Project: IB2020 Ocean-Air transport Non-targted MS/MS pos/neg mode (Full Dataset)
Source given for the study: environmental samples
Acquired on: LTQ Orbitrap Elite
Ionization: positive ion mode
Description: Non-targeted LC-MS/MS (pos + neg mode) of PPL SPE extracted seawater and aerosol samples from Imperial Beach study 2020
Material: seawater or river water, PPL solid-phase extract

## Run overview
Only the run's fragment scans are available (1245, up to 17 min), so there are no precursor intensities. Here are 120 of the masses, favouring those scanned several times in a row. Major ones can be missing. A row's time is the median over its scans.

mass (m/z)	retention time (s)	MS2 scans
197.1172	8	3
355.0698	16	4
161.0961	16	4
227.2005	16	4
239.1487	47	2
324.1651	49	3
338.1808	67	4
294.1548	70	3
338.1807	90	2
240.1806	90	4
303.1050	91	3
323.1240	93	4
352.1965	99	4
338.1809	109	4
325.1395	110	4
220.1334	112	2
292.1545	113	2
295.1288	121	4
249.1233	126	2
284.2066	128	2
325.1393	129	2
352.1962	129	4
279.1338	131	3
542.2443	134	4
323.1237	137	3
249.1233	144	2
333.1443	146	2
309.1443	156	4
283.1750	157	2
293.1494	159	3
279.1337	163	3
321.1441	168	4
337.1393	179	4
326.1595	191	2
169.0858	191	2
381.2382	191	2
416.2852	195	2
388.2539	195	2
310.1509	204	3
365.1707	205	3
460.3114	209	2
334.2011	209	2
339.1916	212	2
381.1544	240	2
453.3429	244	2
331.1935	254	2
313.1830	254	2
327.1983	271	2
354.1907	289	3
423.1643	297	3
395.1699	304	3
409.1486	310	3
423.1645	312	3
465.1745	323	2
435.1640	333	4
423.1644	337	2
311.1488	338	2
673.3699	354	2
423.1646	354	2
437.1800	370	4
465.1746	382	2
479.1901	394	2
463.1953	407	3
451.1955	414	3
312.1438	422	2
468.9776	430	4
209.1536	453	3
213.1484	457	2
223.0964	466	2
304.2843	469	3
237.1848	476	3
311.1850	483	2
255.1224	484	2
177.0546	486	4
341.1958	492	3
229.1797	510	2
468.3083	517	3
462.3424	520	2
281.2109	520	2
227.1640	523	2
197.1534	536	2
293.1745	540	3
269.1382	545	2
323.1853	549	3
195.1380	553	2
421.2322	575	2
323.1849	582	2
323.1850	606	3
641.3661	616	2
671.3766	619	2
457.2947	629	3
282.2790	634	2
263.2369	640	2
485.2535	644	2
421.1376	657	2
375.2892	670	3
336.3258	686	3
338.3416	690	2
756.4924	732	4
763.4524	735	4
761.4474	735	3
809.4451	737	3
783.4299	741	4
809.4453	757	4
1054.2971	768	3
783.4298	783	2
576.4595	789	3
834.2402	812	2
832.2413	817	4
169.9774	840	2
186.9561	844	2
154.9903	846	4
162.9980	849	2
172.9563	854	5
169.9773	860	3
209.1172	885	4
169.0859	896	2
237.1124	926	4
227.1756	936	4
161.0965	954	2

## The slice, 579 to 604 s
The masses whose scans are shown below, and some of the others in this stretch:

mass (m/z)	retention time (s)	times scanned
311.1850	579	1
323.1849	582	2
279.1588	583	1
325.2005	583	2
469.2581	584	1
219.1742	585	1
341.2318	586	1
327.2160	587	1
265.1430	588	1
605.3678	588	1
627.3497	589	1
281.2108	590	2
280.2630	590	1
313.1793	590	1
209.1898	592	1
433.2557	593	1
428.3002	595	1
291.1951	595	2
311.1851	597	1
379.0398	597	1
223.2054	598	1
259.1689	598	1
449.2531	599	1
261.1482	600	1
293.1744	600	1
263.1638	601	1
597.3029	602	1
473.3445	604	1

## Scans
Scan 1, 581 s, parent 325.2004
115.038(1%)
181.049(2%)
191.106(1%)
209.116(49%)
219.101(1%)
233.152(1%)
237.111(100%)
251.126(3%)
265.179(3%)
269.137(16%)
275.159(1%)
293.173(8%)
C18H29O5+; most likely C18H28O5 as [M+H]+. No structure assigned. Estimated probability 0.83.
Annotated peaks:
  293.173: C17H25O4+ (loss of CH4O)
  269.137: C14H21O5+ (loss of C4H8)
  237.111: C13H17O4+ (loss of C5H12O)
  209.116: C12H17O3+

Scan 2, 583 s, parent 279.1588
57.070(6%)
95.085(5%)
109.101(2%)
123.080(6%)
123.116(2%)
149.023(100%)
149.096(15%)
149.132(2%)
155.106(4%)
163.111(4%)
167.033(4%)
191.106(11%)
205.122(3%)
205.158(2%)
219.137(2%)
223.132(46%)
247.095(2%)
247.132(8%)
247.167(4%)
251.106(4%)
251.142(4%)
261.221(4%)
C16H23O4+; most likely C16H22O4 as [M+H]+. No structure assigned. Estimated probability 1.00. Class: Benzene and substituted derivatives.
Ranked candidates for C16H22O4 [M+H]+:
  44% Dibutyl phthalate, CCCCOC(=O)c1ccccc1C(=O)OCCCC
  9% Diisobutyl phthalate, CC(C)COC(=O)c1ccccc1C(=O)OCC(C)C
  5% MEHP, CCCCC(CC)COC(=O)c1ccccc1C(=O)O
  4% Octyl hydrogen phthalate, CCCCCCCCOC(=O)c1ccccc1C(=O)O
  3% Di-tert-butyl phthalate, CC(C)(C)OC(=O)c1ccccc1C(=O)OC(C)(C)C
  35% not listed
Annotated peaks:
  247.132: C15H19O3+ (loss of CH4O)
  223.132: C13H19O3+ (loss of C3H4O)
  191.106: C12H15O2+ (loss of C4H8O2)
  155.106: C9H15O2+
  149.096: C10H13O+
  149.023: C8H5O3+
  123.080: C8H11O+
  95.085: C7H11+
  57.070: C4H9+

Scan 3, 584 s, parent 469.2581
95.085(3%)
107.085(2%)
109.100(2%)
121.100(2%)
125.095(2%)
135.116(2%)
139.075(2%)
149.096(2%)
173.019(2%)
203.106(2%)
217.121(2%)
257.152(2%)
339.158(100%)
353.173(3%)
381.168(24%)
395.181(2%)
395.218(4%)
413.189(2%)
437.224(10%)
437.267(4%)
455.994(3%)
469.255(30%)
Best ion formula, uncertain: C28H37O6+. Estimated probability 0.88.
Annotated peaks:
  469.255: C28H37O6+ (precursor)
  381.168: C23H25O5+ (loss of C5H12O)
  339.158: C21H23O4+

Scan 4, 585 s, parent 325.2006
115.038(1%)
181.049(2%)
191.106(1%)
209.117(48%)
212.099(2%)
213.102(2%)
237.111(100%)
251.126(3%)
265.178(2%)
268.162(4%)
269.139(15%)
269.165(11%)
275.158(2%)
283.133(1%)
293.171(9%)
C18H29O5+; most likely C18H28O5 as [M+H]+. No structure assigned. Estimated probability 0.82.
Annotated peaks:
  237.111: C13H17O4+ (loss of C5H12O)
  209.117: C12H17O3+

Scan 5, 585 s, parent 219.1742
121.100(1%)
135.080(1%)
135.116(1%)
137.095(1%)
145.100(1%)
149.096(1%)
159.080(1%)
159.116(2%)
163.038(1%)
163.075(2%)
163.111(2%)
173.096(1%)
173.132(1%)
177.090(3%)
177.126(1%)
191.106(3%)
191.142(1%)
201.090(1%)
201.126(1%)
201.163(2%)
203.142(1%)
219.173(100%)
Composition C15H23O+; not identified further. Estimated probability 1.00.
Annotated peaks:
  219.173: C15H23O+ (precursor)
  203.142: C14H19O+ (loss of CH4)
  201.163: C15H21+ (loss of H2O)
  191.142: C13H19O+ (loss of C2H4)
  177.126: C12H17O+ (loss of C3H6)
  173.132: C13H17+ (loss of C2H6O)
  163.111: C11H15O+ (loss of C4H8)
  159.116: C12H15+ (loss of C3H8O)
  149.096: C10H13O+ (loss of C5H10)
  145.100: C11H13+ (loss of C4H10O)
  137.095: C9H13O+ (loss of C6H10)
  135.116: C10H15+ (loss of C5H8O)
  135.080: C9H11O+ (loss of C6H12)
  121.100: C9H13+ (loss of C6H10O)

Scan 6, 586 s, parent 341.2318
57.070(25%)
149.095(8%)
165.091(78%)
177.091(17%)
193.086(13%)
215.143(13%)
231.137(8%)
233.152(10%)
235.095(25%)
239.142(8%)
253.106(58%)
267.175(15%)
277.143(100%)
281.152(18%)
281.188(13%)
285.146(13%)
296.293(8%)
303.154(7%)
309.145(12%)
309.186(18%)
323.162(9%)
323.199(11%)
Best ion formula, uncertain: C19H33O5+. This spectrum alone may not be enough to confirm it.

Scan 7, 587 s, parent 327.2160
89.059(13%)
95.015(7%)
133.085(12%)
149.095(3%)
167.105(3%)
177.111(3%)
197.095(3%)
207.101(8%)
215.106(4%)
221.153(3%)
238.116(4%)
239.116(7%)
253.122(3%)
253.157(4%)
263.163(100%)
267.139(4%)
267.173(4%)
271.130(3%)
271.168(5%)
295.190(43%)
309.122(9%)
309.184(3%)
Best ion formula, uncertain: C18H31O5+. This ion alone may not settle the call. Estimated probability 0.83.
Annotated peaks:
  295.190: C17H27O4+ (loss of CH4O)
  263.163: C16H23O3+

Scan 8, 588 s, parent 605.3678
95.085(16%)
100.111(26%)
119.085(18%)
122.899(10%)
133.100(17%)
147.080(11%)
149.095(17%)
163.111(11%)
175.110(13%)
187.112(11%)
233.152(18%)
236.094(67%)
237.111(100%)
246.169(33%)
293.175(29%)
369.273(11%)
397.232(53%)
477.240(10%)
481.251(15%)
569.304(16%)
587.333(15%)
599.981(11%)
Composition C34H53O9+; not identified further. This ion alone may not settle the call.

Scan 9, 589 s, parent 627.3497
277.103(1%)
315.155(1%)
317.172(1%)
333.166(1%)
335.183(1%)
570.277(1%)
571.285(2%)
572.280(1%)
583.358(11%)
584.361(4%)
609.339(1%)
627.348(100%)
C34H52NaO9+; most likely C34H52O9 as [M+Na]+. No structure assigned. Estimated probability 0.93.
Annotated peaks:
  627.348: C34H52NaO9+ (precursor)
  583.358: C33H52NaO7+ (loss of CO2)
  571.285: C30H44NaO9+ (loss of C4H8)
  570.277: C30H43NaO9+•
  333.166: C17H26NaO5+
  315.155: C17H24NaO4+
  277.103: C13H18NaO5+

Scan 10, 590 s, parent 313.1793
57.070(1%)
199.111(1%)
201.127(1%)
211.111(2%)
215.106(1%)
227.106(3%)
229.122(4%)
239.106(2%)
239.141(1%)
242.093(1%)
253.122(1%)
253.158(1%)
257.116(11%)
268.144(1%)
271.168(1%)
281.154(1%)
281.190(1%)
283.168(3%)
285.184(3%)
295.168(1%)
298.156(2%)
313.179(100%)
Composition C20H25O3+; not identified further. Estimated probability 0.99.
Annotated peaks:
  313.179: C20H25O3+ (precursor)
  298.156: C19H22O3+•
  295.168: C20H23O2+ (loss of H2O)
  285.184: C19H25O2+ (loss of CO)
  283.168: C19H23O2+ (loss of CH2O)
  271.168: C18H23O2+ (loss of C2H2O)
  257.116: C16H17O3+ (loss of C4H8)
  253.158: C18H21O+ (loss of C2H4O2)
  239.141: C17H19O+ (loss of C3H6O2)
  239.106: C16H15O2+ (loss of C4H10O)
  229.122: C15H17O2+ (loss of C5H8O)
  227.106: C15H15O2+ (loss of C5H10O)
  215.106: C14H15O2+ (loss of C6H10O)
  211.111: C15H15O+
  201.127: C14H17O+
  199.111: C14H15O+
  57.070: C4H9+

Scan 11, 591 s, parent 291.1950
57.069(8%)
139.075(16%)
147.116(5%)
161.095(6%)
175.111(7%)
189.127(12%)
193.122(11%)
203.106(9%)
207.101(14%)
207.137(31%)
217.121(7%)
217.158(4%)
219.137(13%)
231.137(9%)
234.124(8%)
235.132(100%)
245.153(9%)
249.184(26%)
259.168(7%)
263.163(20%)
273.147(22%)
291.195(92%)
Composition C18H27O3+; not identified further. Estimated probability 0.94.
Annotated peaks:
  291.195: C18H27O3+ (precursor)
  263.163: C16H23O3+ (loss of C2H4)
  259.168: C17H23O2+ (loss of CH4O)
  249.184: C16H25O2+ (loss of C2H2O)
  245.153: C16H21O2+ (loss of C2H6O)
  235.132: C14H19O3+ (loss of C4H8)
  231.137: C15H19O2+ (loss of C3H8O)
  219.137: C14H19O2+ (loss of C4H8O)
  217.158: C15H21O+ (loss of C3H6O2)
  217.121: C14H17O2+ (loss of C4H10O)
  207.137: C13H19O2+ (loss of C5H8O)
  207.101: C12H15O3+ (loss of C6H12)
  203.106: C13H15O2+ (loss of C5H12O)
  193.122: C12H17O2+ (loss of C6H10O)
  189.127: C13H17O+
  175.111: C12H15O+
  161.095: C11H13O+
  147.116: C11H15+
  139.075: C8H11O2+
  57.069: C4H9+

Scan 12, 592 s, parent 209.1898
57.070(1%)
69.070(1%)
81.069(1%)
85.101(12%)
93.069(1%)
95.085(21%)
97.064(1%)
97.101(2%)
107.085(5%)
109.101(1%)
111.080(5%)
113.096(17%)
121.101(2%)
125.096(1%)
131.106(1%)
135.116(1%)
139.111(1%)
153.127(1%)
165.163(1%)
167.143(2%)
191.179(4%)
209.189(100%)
Composition C14H25O+; not identified further. Estimated probability 1.00.
Annotated peaks:
  209.189: C14H25O+ (precursor)
  191.179: C14H23+ (loss of H2O)
  167.143: C11H19O+ (loss of C3H6)
  165.163: C12H21+ (loss of C2H4O)
  135.116: C10H15+ (loss of C4H10O)
  125.096: C8H13O+ (loss of C6H12)
  121.101: C9H13+ (loss of C5H12O)
  113.096: C7H13O+ (loss of C7H12)
  111.080: C7H11O+ (loss of C7H14)
  109.101: C8H13+
  107.085: C8H11+
  97.101: C7H13+
  95.085: C7H11+
  93.069: C7H9+
  85.101: C6H13+
  81.069: C6H9+
  57.070: C4H9+

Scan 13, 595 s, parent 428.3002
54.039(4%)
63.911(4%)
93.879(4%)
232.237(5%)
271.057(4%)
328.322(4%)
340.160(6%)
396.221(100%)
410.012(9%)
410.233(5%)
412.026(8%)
Best ion formula, uncertain: C23H42NO6+. This ion alone may not settle the call.

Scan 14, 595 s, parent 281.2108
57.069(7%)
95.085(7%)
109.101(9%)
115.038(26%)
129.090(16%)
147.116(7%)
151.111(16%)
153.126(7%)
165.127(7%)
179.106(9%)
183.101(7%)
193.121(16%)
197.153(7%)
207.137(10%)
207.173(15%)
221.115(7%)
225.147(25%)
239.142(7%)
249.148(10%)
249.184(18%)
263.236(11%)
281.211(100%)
Composition C17H29O3+; not identified further. Estimated probability 0.98.
Annotated peaks:
  281.211: C17H29O3+ (precursor)
  249.184: C16H25O2+ (loss of CH4O)
  225.147: C13H21O3+ (loss of C4H8)
  207.173: C14H23O+ (loss of C3H6O2)
  207.137: C13H19O2+ (loss of C4H10O)
  197.153: C12H21O2+ (loss of C5H8O)
  193.121: C12H17O2+ (loss of C5H12O)
  183.101: C10H15O3+ (loss of C7H14)
  179.106: C11H15O2+
  165.127: C11H17O+
  153.126: C10H17O+
  151.111: C10H15O+
  147.116: C11H15+
  129.090: C7H13O2+
  115.038: C5H7O3+
  109.101: C8H13+
  95.085: C7H11+
  57.069: C4H9+

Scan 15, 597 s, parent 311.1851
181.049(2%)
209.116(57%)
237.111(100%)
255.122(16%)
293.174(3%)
C17H27O5+; most likely C17H26O5 as [M+H]+. No structure assigned. Estimated probability 0.83.
Annotated peaks:
  255.122: C13H19O5+ (loss of C4H8)
  237.111: C13H17O4+ (loss of C4H10O)
  209.116: C12H17O3+

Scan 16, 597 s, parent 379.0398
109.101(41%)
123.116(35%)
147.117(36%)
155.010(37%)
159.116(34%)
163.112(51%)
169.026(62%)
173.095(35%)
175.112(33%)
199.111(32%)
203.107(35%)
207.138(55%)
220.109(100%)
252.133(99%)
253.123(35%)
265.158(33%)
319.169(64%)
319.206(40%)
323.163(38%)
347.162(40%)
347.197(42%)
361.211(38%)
Low-mass fragments fit 159.116 C12H15+, 147.117 C11H15+, 123.116 C9H15+, 109.101 C8H13+.

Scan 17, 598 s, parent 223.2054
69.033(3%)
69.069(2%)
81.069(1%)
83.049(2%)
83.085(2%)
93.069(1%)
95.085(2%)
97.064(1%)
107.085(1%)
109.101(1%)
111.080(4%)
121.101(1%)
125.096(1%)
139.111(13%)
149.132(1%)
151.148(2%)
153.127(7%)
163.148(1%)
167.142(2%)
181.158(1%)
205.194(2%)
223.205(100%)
C15H27O+; most likely C15H26O as [M+H]+. No structure assigned. Estimated probability 0.99.
Annotated peaks:
  223.205: C15H27O+ (precursor)
  205.194: C15H25+ (loss of H2O)
  181.158: C12H21O+ (loss of C3H6)
  167.142: C11H19O+ (loss of C4H8)
  163.148: C12H19+ (loss of C3H8O)
  153.127: C10H17O+ (loss of C5H10)
  151.148: C11H19+ (loss of C4H8O)
  149.132: C11H17+ (loss of C4H10O)
  139.111: C9H15O+ (loss of C6H12)
  125.096: C8H13O+ (loss of C7H14)
  121.101: C9H13+
  111.080: C7H11O+
  109.101: C8H13+
  107.085: C8H11+
  97.064: C6H9O+
  95.085: C7H11+
  93.069: C7H9+
  83.085: C6H11+
  83.049: C5H7O+
  81.069: C6H9+
  69.069: C5H9+
  69.033: C4H5O+

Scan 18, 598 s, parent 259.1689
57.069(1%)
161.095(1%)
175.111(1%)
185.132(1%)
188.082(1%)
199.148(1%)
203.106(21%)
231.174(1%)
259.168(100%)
Composition C17H23O2+; not identified further. Estimated probability 0.99.
Annotated peaks:
  259.168: C17H23O2+ (precursor)
  203.106: C13H15O2+ (loss of C4H8)

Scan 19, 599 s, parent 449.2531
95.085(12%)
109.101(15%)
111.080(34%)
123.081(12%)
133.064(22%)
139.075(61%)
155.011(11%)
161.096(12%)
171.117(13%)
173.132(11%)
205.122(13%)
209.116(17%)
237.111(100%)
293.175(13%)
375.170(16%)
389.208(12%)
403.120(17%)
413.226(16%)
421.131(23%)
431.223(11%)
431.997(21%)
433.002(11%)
Composition C25H37O7+; not identified further. Estimated probability 0.99.
Annotated peaks:
  237.111: C13H17O4+
  209.116: C12H17O3+
  205.122: C13H17O2+
  173.132: C13H17+
  171.117: C13H15+
  161.096: C11H13O+
  139.075: C8H11O2+
  133.064: C9H9O+
  123.081: C8H11O+
  111.080: C7H11O+
  109.101: C8H13+
  95.085: C7H11+

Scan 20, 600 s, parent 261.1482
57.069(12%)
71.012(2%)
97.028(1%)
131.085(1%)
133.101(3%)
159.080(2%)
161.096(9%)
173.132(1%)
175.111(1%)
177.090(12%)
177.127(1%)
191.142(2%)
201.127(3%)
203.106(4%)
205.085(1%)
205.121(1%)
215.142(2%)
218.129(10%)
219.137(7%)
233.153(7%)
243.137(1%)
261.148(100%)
Composition C16H21O3+; not identified further. Estimated probability 1.00.
Annotated peaks:
  261.148: C16H21O3+ (precursor)
  243.137: C16H19O2+ (loss of H2O)
  233.153: C15H21O2+ (loss of CO)
  219.137: C14H19O2+ (loss of C2H2O)
  218.129: C14H18O2+•
  215.142: C15H19O+ (loss of CH2O2)
  205.121: C13H17O2+ (loss of C3H4O)
  205.085: C12H13O3+ (loss of C4H8)
  203.106: C13H15O2+ (loss of C3H6O)
  201.127: C14H17O+ (loss of C2H4O2)
  191.142: C13H19O+ (loss of C3H2O2)
  177.127: C12H17O+ (loss of C4H4O2)
  177.090: C11H13O2+ (loss of C5H8O)
  175.111: C12H15O+ (loss of C4H6O2)
  173.132: C13H17+ (loss of C3H4O3)
  161.096: C11H13O+
  159.080: C11H11O+
  133.101: C10H13+
  131.085: C10H11+
  97.028: C5H5O2+
  71.012: C3H3O2+
  57.069: C4H9+

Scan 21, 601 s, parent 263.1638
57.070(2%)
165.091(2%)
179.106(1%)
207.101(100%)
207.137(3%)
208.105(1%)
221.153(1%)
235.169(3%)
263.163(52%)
Composition C16H23O3+; not identified further. Estimated probability 0.99.
Annotated peaks:
  263.163: C16H23O3+ (precursor)
  207.101: C12H15O3+ (loss of C4H8)

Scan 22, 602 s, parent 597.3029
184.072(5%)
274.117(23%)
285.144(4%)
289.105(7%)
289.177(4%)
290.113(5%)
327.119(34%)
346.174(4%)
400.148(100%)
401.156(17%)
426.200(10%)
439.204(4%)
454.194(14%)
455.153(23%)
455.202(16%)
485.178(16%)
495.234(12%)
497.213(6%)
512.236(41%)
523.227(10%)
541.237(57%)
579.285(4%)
Unassigned.

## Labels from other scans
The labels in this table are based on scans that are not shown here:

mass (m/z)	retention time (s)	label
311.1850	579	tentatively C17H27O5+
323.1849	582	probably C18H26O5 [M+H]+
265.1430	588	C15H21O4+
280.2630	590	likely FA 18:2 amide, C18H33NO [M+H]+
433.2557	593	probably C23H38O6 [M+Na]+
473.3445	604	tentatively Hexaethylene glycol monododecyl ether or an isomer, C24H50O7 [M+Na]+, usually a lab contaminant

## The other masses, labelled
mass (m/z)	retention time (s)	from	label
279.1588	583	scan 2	probably C16H22O4 [M+H]+
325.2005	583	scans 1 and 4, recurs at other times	probably C18H28O5 [M+H]+ (perhaps background, or a peak's tail)
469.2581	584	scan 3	tentatively C28H37O6+
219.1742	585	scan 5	C15H23O+
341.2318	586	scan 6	tentatively C19H33O5+
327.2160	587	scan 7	tentatively C18H31O5+
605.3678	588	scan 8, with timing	probably [M+H]+ of the molecule that gives 627.3497 (C34H52O9)
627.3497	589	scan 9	probably C34H52O9 [M+Na]+
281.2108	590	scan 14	C17H29O3+
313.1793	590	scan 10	C20H25O3+
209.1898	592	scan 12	C14H25O+
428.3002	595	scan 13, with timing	probably [M+NH4]+ of the molecule that gives 433.2557 (C23H38O6)
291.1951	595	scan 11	C18H27O3+
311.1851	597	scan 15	probably C17H26O5 [M+H]+
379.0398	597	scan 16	not assigned
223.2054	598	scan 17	probably C15H26O [M+H]+
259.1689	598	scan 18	C17H23O2+
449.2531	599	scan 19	C25H37O7+
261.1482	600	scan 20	C16H21O3+
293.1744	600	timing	probably [M+H-H2O]+ of the molecule that gives 311.1851 (C17H26O5)
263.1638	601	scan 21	C16H23O3+
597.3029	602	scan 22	not assigned

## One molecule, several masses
- At 589 s, 2 masses probably come from one molecule, C34H52O9: 627.3497 [M+Na]+ and 605.3678 [M+H]+.
- At 593 s, 2 masses probably come from one molecule, C23H38O6: 433.2557 [M+Na]+ and 428.3002 [M+NH4]+.
- At 597 s, 2 masses probably come from one molecule, C17H26O5: 311.1851 [M+H]+ and 293.1744 [M+H-H2O]+.